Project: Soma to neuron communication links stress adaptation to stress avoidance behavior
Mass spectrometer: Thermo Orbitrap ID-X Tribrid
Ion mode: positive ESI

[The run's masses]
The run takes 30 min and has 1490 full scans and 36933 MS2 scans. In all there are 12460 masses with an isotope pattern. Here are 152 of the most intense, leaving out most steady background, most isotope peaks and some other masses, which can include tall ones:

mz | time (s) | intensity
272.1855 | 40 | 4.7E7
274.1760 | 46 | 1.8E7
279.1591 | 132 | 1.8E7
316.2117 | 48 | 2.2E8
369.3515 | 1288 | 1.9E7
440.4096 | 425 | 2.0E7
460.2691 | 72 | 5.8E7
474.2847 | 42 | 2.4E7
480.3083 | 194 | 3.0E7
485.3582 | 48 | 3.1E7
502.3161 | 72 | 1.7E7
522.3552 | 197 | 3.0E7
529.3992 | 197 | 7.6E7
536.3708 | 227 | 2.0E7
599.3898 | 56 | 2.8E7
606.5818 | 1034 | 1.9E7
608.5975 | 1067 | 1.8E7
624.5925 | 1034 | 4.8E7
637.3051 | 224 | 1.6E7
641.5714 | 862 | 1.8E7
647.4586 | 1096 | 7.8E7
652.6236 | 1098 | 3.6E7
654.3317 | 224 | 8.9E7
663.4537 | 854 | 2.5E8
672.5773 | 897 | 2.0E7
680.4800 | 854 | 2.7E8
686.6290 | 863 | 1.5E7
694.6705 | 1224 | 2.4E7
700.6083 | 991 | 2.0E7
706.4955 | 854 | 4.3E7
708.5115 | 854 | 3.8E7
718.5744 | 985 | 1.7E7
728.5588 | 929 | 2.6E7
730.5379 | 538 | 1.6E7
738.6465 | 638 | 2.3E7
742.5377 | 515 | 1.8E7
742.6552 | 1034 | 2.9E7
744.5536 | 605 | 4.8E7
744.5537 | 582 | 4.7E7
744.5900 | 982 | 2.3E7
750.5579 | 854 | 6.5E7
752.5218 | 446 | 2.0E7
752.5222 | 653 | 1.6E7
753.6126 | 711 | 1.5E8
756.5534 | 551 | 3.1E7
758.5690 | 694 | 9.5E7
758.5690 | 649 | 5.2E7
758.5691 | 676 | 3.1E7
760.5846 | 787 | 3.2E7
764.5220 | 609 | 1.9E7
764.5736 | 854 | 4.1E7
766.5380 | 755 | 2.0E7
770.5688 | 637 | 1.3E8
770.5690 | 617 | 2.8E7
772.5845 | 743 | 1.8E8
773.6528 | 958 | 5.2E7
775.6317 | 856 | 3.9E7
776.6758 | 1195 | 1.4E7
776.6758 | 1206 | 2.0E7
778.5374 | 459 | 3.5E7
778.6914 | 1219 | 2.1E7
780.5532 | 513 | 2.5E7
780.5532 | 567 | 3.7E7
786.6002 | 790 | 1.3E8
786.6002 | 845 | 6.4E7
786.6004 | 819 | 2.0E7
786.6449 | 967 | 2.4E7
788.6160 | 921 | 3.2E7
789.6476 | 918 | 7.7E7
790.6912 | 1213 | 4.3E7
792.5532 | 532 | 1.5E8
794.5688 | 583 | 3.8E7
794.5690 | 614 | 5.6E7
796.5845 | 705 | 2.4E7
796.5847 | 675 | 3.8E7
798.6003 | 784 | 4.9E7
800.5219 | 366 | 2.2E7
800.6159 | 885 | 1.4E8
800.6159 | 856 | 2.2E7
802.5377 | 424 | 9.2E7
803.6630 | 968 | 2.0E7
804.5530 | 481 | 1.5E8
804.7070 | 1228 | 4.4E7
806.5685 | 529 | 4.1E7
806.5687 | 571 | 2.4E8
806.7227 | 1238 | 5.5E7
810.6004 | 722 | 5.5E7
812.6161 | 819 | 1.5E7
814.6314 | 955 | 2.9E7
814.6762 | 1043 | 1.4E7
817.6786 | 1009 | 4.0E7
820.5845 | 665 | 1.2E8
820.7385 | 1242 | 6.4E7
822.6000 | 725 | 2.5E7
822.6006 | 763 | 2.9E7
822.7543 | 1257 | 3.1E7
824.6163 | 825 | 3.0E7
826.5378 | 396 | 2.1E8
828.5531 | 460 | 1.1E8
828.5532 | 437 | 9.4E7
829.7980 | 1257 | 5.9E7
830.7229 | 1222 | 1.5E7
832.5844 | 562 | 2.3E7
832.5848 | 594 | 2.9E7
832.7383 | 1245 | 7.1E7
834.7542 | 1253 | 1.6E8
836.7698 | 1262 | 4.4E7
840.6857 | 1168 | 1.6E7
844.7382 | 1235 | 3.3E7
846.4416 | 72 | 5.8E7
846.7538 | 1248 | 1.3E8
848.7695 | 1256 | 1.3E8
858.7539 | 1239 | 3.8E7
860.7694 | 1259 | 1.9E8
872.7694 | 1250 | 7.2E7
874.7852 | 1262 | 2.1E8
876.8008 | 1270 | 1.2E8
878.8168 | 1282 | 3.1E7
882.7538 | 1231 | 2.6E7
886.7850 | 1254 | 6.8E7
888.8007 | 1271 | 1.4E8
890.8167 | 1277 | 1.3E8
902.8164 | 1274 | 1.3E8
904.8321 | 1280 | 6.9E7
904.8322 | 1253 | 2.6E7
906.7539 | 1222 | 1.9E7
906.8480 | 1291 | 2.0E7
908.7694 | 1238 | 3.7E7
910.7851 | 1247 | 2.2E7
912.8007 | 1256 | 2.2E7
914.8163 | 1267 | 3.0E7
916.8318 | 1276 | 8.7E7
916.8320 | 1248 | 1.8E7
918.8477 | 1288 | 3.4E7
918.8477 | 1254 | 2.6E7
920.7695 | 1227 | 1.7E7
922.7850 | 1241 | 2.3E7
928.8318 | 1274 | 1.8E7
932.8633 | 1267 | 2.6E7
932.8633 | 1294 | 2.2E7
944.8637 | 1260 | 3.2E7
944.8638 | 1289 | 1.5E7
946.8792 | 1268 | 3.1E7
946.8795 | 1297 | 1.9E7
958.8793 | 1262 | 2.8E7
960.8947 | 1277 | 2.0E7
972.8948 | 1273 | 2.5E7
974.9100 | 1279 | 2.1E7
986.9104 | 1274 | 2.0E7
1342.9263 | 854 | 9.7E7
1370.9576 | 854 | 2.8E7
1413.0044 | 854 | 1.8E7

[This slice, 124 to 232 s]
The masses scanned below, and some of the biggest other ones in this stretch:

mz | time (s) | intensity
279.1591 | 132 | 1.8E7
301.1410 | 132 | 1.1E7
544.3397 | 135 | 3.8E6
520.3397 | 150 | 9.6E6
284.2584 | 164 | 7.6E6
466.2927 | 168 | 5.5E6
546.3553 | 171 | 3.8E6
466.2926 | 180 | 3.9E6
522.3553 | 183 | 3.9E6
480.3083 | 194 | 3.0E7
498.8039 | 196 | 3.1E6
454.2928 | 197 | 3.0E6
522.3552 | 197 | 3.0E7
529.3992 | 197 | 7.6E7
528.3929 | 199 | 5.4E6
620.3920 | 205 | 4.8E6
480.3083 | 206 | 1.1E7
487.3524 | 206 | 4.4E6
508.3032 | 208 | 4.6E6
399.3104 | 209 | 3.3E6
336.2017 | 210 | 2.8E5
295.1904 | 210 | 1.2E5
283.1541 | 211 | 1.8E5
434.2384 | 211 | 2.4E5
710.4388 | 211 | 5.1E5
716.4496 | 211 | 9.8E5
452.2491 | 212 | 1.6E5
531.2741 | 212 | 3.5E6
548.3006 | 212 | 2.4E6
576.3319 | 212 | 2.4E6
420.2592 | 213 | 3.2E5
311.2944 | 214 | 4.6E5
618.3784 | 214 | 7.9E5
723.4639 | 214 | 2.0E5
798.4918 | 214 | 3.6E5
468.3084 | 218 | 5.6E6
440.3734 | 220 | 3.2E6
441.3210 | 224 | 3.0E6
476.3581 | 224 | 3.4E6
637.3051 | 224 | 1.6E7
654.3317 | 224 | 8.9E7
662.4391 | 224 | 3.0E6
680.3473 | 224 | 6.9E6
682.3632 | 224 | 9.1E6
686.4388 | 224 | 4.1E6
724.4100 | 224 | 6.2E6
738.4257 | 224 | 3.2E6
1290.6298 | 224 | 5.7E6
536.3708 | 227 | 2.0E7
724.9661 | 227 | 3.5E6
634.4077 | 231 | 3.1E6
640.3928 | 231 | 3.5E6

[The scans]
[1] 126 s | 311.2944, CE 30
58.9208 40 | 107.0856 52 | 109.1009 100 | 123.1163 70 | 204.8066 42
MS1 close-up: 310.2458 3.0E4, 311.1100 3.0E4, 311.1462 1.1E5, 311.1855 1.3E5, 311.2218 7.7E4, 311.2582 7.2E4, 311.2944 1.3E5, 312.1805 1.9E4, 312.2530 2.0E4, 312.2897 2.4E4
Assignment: Composition C20H39O2+; not identified further. Estimated probability 0.97.
Peaks:
123.1163 C9H15+
109.1009 C8H13+
107.0856 C8H11+

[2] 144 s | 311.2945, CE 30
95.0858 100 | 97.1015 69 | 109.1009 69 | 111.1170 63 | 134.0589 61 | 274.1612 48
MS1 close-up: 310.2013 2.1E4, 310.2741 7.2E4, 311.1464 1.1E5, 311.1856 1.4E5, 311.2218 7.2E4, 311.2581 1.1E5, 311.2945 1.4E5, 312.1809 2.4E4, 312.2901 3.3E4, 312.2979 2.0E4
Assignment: Composition C20H39O2+; not identified further. Estimated probability 0.98.
Peaks:
111.1170 C8H15+
109.1009 C8H13+
97.1015 C7H13+
95.0858 C7H11+

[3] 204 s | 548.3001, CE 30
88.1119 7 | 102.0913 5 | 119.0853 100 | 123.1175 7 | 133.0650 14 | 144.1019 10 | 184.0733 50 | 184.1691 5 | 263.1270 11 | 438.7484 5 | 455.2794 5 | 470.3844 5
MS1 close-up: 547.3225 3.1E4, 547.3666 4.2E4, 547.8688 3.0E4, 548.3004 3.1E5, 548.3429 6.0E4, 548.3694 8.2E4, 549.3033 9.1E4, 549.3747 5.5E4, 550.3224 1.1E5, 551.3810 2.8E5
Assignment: By mass alone: 144.1019 C7H14NO2+, 119.0853 C9H11+, 102.0913 C5H12NO+, 88.1119 C5H14N+.

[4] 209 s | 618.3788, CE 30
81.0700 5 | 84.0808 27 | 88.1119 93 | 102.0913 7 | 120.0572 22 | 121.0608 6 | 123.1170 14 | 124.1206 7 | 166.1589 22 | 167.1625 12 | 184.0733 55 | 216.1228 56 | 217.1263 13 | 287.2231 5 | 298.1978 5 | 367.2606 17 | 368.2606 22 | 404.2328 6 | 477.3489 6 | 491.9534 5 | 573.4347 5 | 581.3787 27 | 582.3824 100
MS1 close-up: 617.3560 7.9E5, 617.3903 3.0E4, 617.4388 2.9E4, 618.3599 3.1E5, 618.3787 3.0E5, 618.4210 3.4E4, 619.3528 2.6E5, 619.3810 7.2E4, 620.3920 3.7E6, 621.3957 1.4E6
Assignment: By mass alone: 166.1589 C11H20N+, 123.1170 C9H15+, 102.0913 C5H12NO+, 88.1119 C5H14N+, 84.0808 C5H10N+. Often a marker: 84.0808 (lysine or pipecolate immonium); isomers are possible. The spectrum may be mixed.

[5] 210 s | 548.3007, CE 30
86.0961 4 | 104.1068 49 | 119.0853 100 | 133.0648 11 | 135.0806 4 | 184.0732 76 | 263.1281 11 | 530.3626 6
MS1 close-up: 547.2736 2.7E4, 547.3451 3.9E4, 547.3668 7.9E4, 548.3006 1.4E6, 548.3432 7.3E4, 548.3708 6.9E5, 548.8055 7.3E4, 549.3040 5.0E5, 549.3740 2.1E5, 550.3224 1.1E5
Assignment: Ranked ion formulas (unconfirmed): C33H42NO6+ 0.74. If C33H42NO6+: peaks explained: 263.1281 C15H19O4+, 133.0648 C9H9O+, 119.0853 C9H11+, 104.1068 C5H14NO+, 86.0961 C5H12N+.

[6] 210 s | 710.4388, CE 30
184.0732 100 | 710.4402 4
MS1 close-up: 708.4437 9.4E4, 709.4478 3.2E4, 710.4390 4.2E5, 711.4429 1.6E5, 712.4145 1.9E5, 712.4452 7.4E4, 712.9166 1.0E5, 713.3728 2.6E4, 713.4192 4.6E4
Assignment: A weak lead: PS O-32:6, C38H64NO9P, [M+H]+. This scan alone may not settle the call. Estimated probability 0.67.
Peaks:
710.4402 C38H65NO9P+ precursor
184.0732 C5H15NO4P+

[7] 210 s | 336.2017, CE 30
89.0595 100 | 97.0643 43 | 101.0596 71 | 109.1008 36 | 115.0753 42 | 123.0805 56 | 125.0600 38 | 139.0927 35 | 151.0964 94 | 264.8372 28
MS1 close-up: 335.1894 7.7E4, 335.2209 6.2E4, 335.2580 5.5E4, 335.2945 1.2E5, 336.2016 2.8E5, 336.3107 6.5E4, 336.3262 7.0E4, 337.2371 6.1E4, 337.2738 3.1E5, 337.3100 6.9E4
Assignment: C15H30NO7+; most likely C15H26O7 as [M+NH4]+. No structure assigned. This scan alone may not settle the call. Estimated probability 0.70.
Peaks:
151.0964 C6H15O4+
125.0600 C7H9O2+
123.0805 C8H11O+
115.0753 C6H11O2+
109.1008 C8H13+
101.0596 C5H9O2+
97.0643 C6H9O+
89.0595 C4H9O2+

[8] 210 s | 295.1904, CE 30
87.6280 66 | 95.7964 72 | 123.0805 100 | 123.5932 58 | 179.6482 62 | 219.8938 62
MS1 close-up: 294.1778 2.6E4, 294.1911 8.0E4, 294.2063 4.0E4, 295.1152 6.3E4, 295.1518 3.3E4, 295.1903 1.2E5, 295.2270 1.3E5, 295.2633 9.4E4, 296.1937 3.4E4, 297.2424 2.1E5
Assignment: Tentative composition C17H27O4+. This scan alone may not settle the call. Much of the strong signal is not assigned to this ion. The spectrum may be mixed.

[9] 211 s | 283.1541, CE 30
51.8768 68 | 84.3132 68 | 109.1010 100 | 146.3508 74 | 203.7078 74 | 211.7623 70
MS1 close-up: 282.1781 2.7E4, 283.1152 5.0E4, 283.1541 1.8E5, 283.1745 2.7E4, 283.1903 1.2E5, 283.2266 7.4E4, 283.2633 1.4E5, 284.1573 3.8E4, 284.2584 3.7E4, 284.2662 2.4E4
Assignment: Tentative composition C15H23O5+. This scan alone may not settle the call. Much of the strong signal is not assigned to this ion. The spectrum may be mixed.

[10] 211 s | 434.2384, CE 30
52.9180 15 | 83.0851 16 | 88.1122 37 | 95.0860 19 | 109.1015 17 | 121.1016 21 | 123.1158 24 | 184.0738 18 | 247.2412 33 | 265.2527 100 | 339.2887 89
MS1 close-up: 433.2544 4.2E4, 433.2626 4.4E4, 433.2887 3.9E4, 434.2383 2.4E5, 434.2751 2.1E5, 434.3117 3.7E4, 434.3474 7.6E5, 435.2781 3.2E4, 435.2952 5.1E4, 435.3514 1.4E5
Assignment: By mass alone: 88.1122 C5H14N+, 83.0851 C6H11+. The spectrum may be mixed.

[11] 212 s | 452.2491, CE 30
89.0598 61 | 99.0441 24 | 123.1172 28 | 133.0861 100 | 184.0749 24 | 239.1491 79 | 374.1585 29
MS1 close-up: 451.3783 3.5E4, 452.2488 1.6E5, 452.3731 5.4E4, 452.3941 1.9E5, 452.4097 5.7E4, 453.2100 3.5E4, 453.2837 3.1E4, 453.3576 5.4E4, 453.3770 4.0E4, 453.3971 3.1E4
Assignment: Ranked ion formulas (unconfirmed): C20H38NO10+ 0.86. If right, neutral C20H34O10, [M+NH4]+. If C20H38NO10+: fragments: 239.1491 C10H23O6+, 184.0749 C12H10NO+, 133.0861 C6H13O3+, 123.1172 C9H15+, 99.0441 C5H7O2+, 89.0598 C4H9O2+. The spectrum may be mixed.

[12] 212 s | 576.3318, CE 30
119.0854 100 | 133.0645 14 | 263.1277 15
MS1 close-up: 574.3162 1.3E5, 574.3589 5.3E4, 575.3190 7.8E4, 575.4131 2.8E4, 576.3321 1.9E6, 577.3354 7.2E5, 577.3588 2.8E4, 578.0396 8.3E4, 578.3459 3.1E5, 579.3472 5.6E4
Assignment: Ranked ion formulas (unconfirmed): C35H46NO6+ 0.89. If C35H46NO6+: assigned ions: 263.1277 C15H19O4+, 133.0645 C9H9O+, 119.0854 C9H11+.

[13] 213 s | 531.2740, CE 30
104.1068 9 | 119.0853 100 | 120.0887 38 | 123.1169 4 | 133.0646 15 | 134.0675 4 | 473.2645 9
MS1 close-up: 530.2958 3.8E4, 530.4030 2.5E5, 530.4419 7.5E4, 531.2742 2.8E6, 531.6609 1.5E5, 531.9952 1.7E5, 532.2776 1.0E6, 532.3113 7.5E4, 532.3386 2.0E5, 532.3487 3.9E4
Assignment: By mass alone: 119.0853 C9H11+, 104.1068 C5H14NO+.

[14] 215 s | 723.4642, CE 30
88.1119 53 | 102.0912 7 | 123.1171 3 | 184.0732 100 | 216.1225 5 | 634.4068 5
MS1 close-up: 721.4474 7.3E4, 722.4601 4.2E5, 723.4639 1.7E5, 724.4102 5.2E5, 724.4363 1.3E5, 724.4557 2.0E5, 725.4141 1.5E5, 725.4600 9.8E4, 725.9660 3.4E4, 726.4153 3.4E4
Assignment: A weak lead: PC 28:2;O3, C36H68NO11P, [M+H]+. What was isolated is the M+1 isotope of that ion. Estimated probability 0.65.

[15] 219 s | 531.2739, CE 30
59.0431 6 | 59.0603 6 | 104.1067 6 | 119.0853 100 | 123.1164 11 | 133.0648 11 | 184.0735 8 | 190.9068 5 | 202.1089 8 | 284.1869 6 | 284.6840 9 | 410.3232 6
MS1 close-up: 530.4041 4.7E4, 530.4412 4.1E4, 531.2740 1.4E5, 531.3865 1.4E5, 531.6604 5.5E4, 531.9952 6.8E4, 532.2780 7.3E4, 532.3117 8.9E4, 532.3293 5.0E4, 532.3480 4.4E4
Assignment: By mass alone: 123.1164 C9H15+, 119.0853 C9H11+, 104.1067 C5H14NO+, 59.0603 C2H7N2+. The spectrum may be mixed.

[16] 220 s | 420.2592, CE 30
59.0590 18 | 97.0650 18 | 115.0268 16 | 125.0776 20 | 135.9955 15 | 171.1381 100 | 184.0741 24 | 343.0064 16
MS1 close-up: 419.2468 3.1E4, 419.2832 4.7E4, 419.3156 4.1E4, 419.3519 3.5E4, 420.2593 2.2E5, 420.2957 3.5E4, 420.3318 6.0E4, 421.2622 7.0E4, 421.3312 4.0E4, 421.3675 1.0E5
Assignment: Tentative composition C20H38NO8+. Another ion of the same compound would help confirm this. Estimated probability 0.63.
Peaks:
171.1381 C10H19O2+
97.0650 C6H9O+

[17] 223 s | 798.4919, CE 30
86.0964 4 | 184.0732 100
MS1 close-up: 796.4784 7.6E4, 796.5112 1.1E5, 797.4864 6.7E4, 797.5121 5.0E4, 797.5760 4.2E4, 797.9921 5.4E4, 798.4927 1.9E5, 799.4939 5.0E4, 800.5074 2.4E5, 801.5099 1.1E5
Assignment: Tentative composition C42H73NO11P+. Estimated probability 0.70. Class: Glycerophospholipids.
Peaks:
184.0732 C5H15NO4P+
86.0964 C5H12N+

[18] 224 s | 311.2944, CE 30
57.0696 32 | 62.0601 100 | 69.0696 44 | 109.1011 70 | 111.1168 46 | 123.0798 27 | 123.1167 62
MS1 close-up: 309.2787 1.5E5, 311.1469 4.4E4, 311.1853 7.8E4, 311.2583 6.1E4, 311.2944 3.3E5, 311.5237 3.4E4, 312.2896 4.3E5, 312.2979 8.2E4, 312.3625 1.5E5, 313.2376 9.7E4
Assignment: Composition C20H39O2+; not identified further. Estimated probability 0.98.
Peaks:
123.1167 C9H15+
123.0798 C8H11O+
111.1168 C8H15+
109.1011 C8H13+
69.0696 C5H9+
57.0696 C4H9+

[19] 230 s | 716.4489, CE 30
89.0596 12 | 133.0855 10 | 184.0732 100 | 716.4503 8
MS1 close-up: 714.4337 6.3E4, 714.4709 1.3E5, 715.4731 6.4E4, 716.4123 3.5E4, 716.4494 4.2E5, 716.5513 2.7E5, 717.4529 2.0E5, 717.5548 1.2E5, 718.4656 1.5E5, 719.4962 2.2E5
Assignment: By mass alone: 133.0855 C6H13O3+, 89.0596 C4H9O2+.

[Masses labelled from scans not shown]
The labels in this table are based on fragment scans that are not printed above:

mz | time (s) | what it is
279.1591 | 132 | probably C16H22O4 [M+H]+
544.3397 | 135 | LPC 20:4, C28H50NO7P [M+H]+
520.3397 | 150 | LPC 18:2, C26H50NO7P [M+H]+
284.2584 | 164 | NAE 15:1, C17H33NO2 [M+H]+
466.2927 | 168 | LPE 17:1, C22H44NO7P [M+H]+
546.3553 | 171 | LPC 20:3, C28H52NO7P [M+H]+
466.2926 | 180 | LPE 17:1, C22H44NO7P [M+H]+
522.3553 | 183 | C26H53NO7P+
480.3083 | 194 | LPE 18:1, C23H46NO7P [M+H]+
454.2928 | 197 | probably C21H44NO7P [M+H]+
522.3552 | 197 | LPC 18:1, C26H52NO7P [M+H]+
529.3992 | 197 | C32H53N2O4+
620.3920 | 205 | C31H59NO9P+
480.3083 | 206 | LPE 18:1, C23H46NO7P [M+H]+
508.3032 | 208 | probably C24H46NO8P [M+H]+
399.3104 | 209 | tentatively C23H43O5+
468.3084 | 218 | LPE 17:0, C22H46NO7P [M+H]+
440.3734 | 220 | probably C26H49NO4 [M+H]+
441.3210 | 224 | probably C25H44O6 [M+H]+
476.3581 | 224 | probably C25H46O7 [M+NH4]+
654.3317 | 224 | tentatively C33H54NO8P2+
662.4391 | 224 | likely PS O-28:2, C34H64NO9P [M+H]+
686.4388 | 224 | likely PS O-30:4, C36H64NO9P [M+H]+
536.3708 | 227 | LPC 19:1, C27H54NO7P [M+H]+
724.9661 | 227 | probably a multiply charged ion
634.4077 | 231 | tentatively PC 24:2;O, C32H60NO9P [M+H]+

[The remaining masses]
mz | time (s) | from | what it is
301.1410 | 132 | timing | probably [M+Na]+ of the molecule that gives 279.1591 (C16H22O4)
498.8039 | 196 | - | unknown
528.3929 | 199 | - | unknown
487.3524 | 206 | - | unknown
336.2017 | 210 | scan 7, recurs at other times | probably C15H26O7 [M+NH4]+ (perhaps background, or a peak's tail)
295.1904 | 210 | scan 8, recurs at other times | tentatively C17H27O4+ (the spectrum may be mixed) (perhaps background, or a peak's tail)
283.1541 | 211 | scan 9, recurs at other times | tentatively C15H23O5+ (the spectrum may be mixed) (perhaps background, or a peak's tail)
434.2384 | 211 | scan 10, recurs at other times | unknown (perhaps background, or a peak's tail)
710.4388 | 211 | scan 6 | tentatively PS O-32:6, C38H64NO9P [M+H]+
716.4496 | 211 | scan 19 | unknown
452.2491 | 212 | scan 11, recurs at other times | unknown (perhaps background, or a peak's tail)
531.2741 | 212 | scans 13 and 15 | unknown
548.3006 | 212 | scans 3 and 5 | unknown
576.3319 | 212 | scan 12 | unknown
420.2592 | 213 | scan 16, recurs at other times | tentatively C20H38NO8+ (perhaps background, or a peak's tail)
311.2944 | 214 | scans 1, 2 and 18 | C20H39O2+
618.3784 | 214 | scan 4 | unknown
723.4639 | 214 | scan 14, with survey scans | probably an isotope peak of 722.4601
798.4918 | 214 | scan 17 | tentatively C42H73NO11P+
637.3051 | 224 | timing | probably [M+H]+ of the molecule that gives 654.3317 (tentatively C33H50O8P2)
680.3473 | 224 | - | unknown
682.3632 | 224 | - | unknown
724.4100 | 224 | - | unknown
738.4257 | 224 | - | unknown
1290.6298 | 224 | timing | probably [2M+NH4]+ of the molecule that gives 654.3317 (tentatively C33H50O8P2)
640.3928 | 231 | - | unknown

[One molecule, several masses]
- At 132 s, 2 masses probably come from one molecule, C16H22O4: 279.1591 [M+H]+ and 301.1410 [M+Na]+.
- At 224 s, 3 masses probably come from one molecule, C33H50O8P2: 654.3317 [M+NH4]+, 637.3051 [M+H]+ and 1290.6298 [2M+NH4]+.